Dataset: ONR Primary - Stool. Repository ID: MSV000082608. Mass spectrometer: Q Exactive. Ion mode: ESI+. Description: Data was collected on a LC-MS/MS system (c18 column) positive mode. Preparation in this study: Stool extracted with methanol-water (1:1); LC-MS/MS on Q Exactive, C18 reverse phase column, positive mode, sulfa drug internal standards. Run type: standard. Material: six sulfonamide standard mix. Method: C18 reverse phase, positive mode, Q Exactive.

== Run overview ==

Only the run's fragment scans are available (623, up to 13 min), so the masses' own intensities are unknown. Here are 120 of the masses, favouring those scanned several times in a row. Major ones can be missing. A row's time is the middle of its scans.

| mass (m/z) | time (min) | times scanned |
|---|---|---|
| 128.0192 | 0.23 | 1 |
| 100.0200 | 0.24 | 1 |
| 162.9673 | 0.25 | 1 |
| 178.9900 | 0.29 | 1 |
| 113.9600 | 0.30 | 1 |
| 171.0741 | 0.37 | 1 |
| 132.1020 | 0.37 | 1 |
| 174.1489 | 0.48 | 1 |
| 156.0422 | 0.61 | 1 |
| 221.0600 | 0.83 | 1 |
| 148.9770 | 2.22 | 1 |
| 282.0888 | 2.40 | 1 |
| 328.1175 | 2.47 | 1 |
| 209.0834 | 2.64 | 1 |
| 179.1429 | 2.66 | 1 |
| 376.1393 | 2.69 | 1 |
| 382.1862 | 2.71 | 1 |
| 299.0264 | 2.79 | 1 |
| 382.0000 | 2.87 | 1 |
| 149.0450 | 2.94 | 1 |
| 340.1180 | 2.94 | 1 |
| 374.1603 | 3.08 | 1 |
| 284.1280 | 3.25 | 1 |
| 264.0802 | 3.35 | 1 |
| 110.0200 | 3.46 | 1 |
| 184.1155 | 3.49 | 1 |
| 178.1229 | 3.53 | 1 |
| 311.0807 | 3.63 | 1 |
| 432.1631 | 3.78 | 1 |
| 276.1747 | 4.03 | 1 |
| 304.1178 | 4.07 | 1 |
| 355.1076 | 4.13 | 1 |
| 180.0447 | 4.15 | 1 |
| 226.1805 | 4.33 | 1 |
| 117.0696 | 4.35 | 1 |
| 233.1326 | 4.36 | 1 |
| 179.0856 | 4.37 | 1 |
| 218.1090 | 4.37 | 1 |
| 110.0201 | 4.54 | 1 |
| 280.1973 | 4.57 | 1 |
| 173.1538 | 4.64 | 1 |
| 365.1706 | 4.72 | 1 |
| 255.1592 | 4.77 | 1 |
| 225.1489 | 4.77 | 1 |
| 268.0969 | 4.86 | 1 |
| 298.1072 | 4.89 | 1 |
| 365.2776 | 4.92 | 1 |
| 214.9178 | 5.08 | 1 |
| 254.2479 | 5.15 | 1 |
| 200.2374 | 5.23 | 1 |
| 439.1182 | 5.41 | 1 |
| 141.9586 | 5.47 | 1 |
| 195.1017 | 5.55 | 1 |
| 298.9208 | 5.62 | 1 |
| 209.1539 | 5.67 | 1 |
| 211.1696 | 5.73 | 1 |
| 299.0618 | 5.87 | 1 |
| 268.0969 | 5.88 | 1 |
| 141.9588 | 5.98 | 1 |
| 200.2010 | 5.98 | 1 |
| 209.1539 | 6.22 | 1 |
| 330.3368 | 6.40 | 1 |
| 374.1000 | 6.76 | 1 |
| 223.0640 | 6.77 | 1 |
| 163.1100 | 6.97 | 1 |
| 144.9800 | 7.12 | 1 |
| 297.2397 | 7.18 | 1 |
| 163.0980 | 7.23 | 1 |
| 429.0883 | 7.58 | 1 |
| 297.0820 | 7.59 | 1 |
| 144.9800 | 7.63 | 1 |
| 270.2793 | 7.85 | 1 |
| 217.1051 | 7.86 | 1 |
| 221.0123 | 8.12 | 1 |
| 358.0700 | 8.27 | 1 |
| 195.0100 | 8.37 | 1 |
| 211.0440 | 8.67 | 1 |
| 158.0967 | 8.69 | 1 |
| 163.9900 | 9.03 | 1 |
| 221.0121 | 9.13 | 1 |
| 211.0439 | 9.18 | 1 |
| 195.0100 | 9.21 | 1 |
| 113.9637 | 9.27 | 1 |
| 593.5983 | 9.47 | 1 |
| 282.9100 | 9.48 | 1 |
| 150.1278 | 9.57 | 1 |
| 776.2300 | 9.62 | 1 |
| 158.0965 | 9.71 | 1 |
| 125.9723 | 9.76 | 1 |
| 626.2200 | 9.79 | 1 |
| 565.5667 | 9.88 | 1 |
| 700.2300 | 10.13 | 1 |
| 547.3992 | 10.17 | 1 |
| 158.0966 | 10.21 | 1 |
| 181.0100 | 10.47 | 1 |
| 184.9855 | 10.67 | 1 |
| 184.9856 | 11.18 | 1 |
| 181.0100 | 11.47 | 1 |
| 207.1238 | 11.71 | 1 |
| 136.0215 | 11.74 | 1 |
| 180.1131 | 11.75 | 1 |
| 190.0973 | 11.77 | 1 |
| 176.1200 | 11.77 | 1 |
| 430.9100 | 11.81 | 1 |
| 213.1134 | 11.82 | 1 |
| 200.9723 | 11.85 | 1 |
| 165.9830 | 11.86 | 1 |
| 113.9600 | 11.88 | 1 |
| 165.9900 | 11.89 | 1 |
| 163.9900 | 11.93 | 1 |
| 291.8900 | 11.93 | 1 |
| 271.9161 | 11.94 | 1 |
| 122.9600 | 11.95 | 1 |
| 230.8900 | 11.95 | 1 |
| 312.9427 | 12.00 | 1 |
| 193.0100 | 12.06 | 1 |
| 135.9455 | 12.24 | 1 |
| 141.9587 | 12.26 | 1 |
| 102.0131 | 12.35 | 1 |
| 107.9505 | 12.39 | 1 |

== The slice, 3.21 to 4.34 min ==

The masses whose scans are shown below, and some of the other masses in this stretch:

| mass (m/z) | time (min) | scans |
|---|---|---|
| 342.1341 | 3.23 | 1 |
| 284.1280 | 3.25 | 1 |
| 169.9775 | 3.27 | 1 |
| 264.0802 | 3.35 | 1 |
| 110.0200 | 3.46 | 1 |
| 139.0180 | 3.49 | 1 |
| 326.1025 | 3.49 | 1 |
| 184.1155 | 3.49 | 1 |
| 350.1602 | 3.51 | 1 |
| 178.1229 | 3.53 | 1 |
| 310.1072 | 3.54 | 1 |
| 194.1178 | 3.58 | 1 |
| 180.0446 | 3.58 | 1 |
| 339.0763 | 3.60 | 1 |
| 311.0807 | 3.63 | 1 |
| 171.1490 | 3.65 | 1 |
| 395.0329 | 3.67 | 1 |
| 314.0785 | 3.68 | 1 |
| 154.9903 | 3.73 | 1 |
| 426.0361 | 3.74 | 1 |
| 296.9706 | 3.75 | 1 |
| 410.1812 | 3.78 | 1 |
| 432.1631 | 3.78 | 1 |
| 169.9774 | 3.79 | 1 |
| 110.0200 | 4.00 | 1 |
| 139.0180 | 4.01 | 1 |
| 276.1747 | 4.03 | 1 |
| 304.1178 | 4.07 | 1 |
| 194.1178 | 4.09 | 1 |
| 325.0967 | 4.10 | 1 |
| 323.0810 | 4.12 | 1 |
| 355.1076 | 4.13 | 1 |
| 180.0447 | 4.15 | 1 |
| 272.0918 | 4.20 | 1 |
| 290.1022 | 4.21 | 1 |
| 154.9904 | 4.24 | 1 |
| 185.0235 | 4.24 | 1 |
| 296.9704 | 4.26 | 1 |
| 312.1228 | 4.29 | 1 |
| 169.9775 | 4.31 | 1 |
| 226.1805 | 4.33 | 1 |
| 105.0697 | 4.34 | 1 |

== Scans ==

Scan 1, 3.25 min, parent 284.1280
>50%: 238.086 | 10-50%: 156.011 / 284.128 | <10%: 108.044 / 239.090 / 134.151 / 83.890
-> Ion C17H18NO3+, likely [M+H]+ of C17H17NO3; structure open.
Annotated peaks: 108.044 C6H6NO+ | 238.086 C15H12NO2+ loss of C2H6O | 284.128 C17H18NO3+ (precursor)

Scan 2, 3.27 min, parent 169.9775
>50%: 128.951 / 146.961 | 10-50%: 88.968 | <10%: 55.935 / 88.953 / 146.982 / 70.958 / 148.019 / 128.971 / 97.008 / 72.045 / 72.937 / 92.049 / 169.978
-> Reads as inorganic or metal-containing ion.

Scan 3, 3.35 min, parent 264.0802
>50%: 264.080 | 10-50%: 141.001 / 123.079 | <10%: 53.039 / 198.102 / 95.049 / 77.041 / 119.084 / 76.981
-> [M+H]+ of C12H13N3O2S, probably N-(4,6-dimethylpyrimidin-2-yl)benzenesulfonamide, Cc1cc(C)nc(NS(=O)(=O)c2ccccc2)n1. Class: Benzene and substituted derivatives.
Annotated peaks: 53.039 C4H5+ | 77.041 C3H9S+ | 95.049 C6H7O+ | 123.079 C6H9N3+• | 141.001 C6H5O2S+ from *S(=O)(=O)c1ccccc1 | 198.102 C12H12N3+ loss of H2O2S | 264.080 C12H14N3O2S+ (precursor)
Ranked candidates for C12H13N3O2S [M+H]+: N-(4,6-dimethylpyrimidin-2-yl)benzenesulfonamide, Cc1cc(C)nc(NS(=O)(=O)c2ccccc2)n1, p=0.75 | something else, p=0.25

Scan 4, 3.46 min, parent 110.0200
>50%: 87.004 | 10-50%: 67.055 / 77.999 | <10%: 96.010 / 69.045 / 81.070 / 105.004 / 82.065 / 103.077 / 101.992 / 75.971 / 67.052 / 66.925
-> Not annotated.

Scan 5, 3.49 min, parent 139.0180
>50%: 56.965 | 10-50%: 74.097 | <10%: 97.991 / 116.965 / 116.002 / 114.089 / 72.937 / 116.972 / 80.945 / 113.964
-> Reads as inorganic or metal-containing ion.

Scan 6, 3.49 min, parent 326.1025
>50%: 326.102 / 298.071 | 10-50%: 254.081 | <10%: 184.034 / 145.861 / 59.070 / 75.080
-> Ion C18H16NO5+, likely [M+H]+ of C18H15NO5; structure open. A better scan would help confirm this.
Annotated peaks: 254.081 C15H12NO3+ loss of C3H4O2 | 298.071 C16H12NO5+ loss of C2H4 | 326.102 C18H16NO5+ (precursor)

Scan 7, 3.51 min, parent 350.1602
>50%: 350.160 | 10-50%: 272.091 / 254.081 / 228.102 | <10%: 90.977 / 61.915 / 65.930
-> Ranked ion formulas (unconfirmed): C18H24NO6+, score 0.48.

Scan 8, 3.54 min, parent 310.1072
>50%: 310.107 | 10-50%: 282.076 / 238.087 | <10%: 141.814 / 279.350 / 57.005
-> Ion C18H16NO4+, likely [M+H]+ of C18H15NO4; structure open.
Annotated peaks: 238.087 C15H12NO2+ loss of C3H4O2 | 282.076 C16H12NO4+ loss of C2H4 | 310.107 C18H16NO4+ (precursor)
Ranked candidates for C18H15NO4 [M+H]+: ethyl 4-(1,3-dioxo-4H-isoquinolin-2-yl)benzoate, CCOC(=O)c1ccc(N2C(=O)Cc3ccccc3C2=O)cc1, p=0.47 | ethyl 2-(4-hydroxyphenyl)-4-oxoquinoline-1-carboxylate, CCOC(=O)n1c(-c2ccc(O)cc2)cc(=O)c2ccccc21, p=0.05 | ethyl 2-(4-hydroxyphenyl)-4-oxo-1H-quinoline-6-carboxylate, CCOC(=O)c1ccc2[nH]c(-c3ccc(O)cc3)cc(=O)c2c1, p=0.03 | something else, p=0.45

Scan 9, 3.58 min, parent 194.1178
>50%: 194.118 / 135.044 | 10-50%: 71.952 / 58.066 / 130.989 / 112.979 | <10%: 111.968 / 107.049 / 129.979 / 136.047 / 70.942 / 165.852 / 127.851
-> Ion C11H16NO2+, likely [M]+ of C11H16NO2; structure open.
Annotated peaks: 58.066 C3H8N+ | 107.049 C7H7O+ loss of C4H9NO | 135.044 C8H7O2+ loss of C3H9N | 194.118 C11H16NO2+ (precursor)
Ranked candidates for C11H16NO2 [M]+: (4-carboxyphenyl)methyl-trimethylazanium, C[N+](C)(C)Cc1ccc(C(=O)O)cc1, p=0.48 | (3-carboxyphenyl)methyl-trimethylazanium, C[N+](C)(C)Cc1cccc(C(=O)O)c1, p=0.03 | something else, p=0.49

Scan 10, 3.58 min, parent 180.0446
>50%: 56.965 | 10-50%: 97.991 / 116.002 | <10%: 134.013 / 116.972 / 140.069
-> Reads as calcium adduct ion (CaC6H10N3O+).

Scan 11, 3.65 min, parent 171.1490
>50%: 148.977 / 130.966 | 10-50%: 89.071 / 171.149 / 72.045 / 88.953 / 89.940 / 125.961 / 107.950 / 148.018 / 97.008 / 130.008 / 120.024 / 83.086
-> Best ion formula, uncertain: C9H19N2O+. Much of the strong signal is not assigned to this ion.

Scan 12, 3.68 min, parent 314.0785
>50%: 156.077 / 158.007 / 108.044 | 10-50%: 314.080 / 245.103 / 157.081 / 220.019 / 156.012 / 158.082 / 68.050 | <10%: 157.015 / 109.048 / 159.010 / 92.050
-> Unassigned.

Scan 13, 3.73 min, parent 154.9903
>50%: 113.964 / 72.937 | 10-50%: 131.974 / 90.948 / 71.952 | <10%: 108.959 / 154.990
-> Reads as inorganic or metal-containing ion.

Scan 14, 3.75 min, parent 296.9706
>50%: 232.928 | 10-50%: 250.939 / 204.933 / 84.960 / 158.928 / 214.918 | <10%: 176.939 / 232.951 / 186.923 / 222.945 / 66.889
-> Reads as inorganic or metal-containing ion.

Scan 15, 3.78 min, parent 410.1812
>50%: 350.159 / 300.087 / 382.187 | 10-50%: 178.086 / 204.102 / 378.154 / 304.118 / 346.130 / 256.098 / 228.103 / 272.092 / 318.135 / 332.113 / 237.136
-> Ion C20H28NO8+, likely [M+H]+ of C20H27NO8; structure open.
Annotated peaks: 178.086 C10H12NO2+ | 204.102 C12H14NO2+ | 228.103 C14H14NO2+ | 237.136 C13H19NO3+• | 304.118 C16H18NO5+ | 332.113 C17H18NO6+ | 346.130 C18H20NO6+ | 350.159 C18H24NO6+ loss of C2H4O2 | 378.154 C19H24NO7+ loss of CH4O | 382.187 C19H28NO7+ loss of CO

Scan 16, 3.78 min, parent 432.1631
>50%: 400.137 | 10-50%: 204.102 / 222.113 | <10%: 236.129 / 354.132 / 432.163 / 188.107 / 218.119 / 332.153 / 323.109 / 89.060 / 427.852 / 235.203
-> Elutes with scan 15, and the two masses fit one molecule, C20H27NO8, as [M+H]+ there and [M+Na]+ here. That would make the ion C20H27NNaO8+.
Annotated peaks: 89.060 C4H9O2+ | 188.107 C12H14NO+ | 204.102 C12H14NO2+ | 222.113 C12H16NO3+ | 236.129 C13H18NO3+ | 323.109 C14H20NaO7+ | 354.132 C18H21NNaO5+ loss of C2H6O3 | 400.137 C19H23NNaO7+ loss of CH4O | 432.163 C20H27NNaO8+ (precursor)

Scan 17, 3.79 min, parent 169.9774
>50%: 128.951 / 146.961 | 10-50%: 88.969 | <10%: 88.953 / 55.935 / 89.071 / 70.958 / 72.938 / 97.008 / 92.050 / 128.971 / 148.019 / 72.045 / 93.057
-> Reads as inorganic or metal-containing ion.

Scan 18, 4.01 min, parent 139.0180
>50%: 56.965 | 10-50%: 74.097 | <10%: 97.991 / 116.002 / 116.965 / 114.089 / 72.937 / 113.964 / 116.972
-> Reads as inorganic or metal-containing ion.

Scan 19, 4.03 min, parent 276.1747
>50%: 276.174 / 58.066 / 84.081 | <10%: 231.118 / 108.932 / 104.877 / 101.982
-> [M+H]+ of C20H21N; best candidate, uncertain: cyclobenzaprine, CN(C)CCC=C1c2ccccc2C=Cc2ccccc21.
Annotated peaks: 58.066 C3H8N+ | 84.081 C5H10N+ | 231.118 C18H15+ loss of C2H7N | 276.174 C20H22N+ (precursor)
Ranked candidates: cyclobenzaprine, CN(C)CCC=C1c2ccccc2C=Cc2ccccc21 as [M+H]+, p=0.54 | E-10-Hydroxyamitriptyline, CN(C)CCC=C1c2ccccc2CC(O)c2ccccc21 as [M+H-H2O]+, p=0.12 | something else, p=0.34

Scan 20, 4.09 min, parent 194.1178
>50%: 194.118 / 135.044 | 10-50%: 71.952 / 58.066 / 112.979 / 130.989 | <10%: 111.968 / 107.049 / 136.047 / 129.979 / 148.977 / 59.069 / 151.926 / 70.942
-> Ion C11H16NO2+, likely [M]+ of C11H16NO2; structure open.
Annotated peaks: 58.066 C3H8N+ | 107.049 C7H7O+ loss of C4H9NO | 135.044 C8H7O2+ loss of C3H9N | 194.118 C11H16NO2+ (precursor)
Ranked candidates for C11H16NO2 [M]+: (4-carboxyphenyl)methyl-trimethylazanium, C[N+](C)(C)Cc1ccc(C(=O)O)cc1, p=0.48 | (3-carboxyphenyl)methyl-trimethylazanium, C[N+](C)(C)Cc1cccc(C(=O)O)c1, p=0.03 | something else, p=0.49

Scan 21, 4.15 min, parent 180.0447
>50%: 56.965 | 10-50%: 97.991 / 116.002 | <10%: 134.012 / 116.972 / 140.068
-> Reads as calcium adduct ion (CaC6H10N3O+).

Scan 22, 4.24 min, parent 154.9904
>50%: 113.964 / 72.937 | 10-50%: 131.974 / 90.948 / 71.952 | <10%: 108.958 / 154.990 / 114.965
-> Reads as inorganic or metal-containing ion.

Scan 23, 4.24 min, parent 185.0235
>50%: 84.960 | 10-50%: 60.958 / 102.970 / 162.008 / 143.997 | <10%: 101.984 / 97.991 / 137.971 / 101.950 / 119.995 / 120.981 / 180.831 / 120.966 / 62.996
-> Reads as inorganic or metal-containing ion.

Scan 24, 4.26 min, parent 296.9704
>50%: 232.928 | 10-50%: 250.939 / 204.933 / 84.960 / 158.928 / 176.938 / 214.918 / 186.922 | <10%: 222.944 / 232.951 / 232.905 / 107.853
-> Reads as inorganic or metal-containing ion.

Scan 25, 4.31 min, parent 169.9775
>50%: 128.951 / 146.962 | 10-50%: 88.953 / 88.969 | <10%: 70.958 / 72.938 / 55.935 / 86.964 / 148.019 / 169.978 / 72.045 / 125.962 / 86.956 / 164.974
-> Reads as inorganic or metal-containing ion.

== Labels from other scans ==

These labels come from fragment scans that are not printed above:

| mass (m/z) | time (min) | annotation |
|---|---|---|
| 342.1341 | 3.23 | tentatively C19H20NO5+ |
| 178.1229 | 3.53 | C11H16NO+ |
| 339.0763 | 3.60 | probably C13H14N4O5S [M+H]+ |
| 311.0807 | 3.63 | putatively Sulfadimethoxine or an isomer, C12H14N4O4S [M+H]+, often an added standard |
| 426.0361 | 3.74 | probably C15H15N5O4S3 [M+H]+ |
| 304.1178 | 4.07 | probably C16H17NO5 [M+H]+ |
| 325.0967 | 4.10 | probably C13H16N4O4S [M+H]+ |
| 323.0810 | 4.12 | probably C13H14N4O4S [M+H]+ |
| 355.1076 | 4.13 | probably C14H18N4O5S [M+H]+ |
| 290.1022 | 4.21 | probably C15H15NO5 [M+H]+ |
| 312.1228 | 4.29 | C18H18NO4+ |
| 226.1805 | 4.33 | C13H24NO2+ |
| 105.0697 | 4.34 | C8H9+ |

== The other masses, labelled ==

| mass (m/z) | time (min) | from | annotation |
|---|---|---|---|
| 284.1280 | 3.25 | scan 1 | probably C17H17NO3 [M+H]+ |
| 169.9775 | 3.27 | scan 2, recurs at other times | probably an inorganic or metal-containing ion (perhaps background, or a peak's tail) |
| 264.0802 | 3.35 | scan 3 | likely N-(4,6-dimethylpyrimidin-2-yl)benzenesulfonamide, C12H13N3O2S [M+H]+, often an added standard |
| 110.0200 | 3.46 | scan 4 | not assigned |
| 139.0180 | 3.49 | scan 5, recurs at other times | probably an inorganic or metal-containing ion (perhaps background, or a peak's tail) |
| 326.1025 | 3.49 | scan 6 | probably C18H15NO5 [M+H]+ |
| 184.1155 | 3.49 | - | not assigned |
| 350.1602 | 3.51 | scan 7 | not assigned |
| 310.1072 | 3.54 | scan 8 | probably C18H15NO4 [M+H]+ |
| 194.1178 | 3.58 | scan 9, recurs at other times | probably C11H16NO2 [M]+ (perhaps background, or a peak's tail) |
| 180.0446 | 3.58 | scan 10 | probably a calcium adduct ion |
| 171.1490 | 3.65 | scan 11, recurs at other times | tentatively C9H19N2O+ (the spectrum may be mixed) (perhaps background, or a peak's tail) |
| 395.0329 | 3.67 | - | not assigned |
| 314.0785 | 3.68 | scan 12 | not assigned |
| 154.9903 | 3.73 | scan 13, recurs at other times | probably an inorganic or metal-containing ion (perhaps background, or a peak's tail) |
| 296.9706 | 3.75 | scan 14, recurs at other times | probably an inorganic or metal-containing ion (perhaps background, or a peak's tail) |
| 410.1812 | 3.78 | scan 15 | probably C20H27NO8 [M+H]+ |
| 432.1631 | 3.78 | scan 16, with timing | probably [M+Na]+ of the molecule that gives 410.1812 (C20H27NO8) |
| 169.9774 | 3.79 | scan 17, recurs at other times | probably an inorganic or metal-containing ion (perhaps background, or a peak's tail) |
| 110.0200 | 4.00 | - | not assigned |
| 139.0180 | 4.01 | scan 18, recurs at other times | probably an inorganic or metal-containing ion (perhaps background, or a peak's tail) |
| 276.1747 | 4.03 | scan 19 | tentatively cyclobenzaprine, C20H21N [M+H]+ |
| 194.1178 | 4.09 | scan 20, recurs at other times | probably C11H16NO2 [M]+ (perhaps background, or a peak's tail) |
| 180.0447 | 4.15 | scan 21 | probably a calcium adduct ion |
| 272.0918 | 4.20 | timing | probably [M+H-H2O]+ of the molecule that gives 290.1022 (C15H15NO5) |
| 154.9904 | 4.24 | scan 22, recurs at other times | probably an inorganic or metal-containing ion (perhaps background, or a peak's tail) |
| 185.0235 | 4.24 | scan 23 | probably an inorganic or metal-containing ion |
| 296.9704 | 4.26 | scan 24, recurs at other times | probably an inorganic or metal-containing ion (perhaps background, or a peak's tail) |
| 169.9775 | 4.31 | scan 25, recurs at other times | probably an inorganic or metal-containing ion (perhaps background, or a peak's tail) |

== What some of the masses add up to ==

- At 3.78 min, 2 masses probably come from one molecule, C20H27NO8: 410.1812 [M+H]+ and 432.1631 [M+Na]+.
- At 4.21 min, 2 masses probably come from one molecule, C15H15NO5: 290.1022 [M+H]+ and 272.0918 [M+H-H2O]+.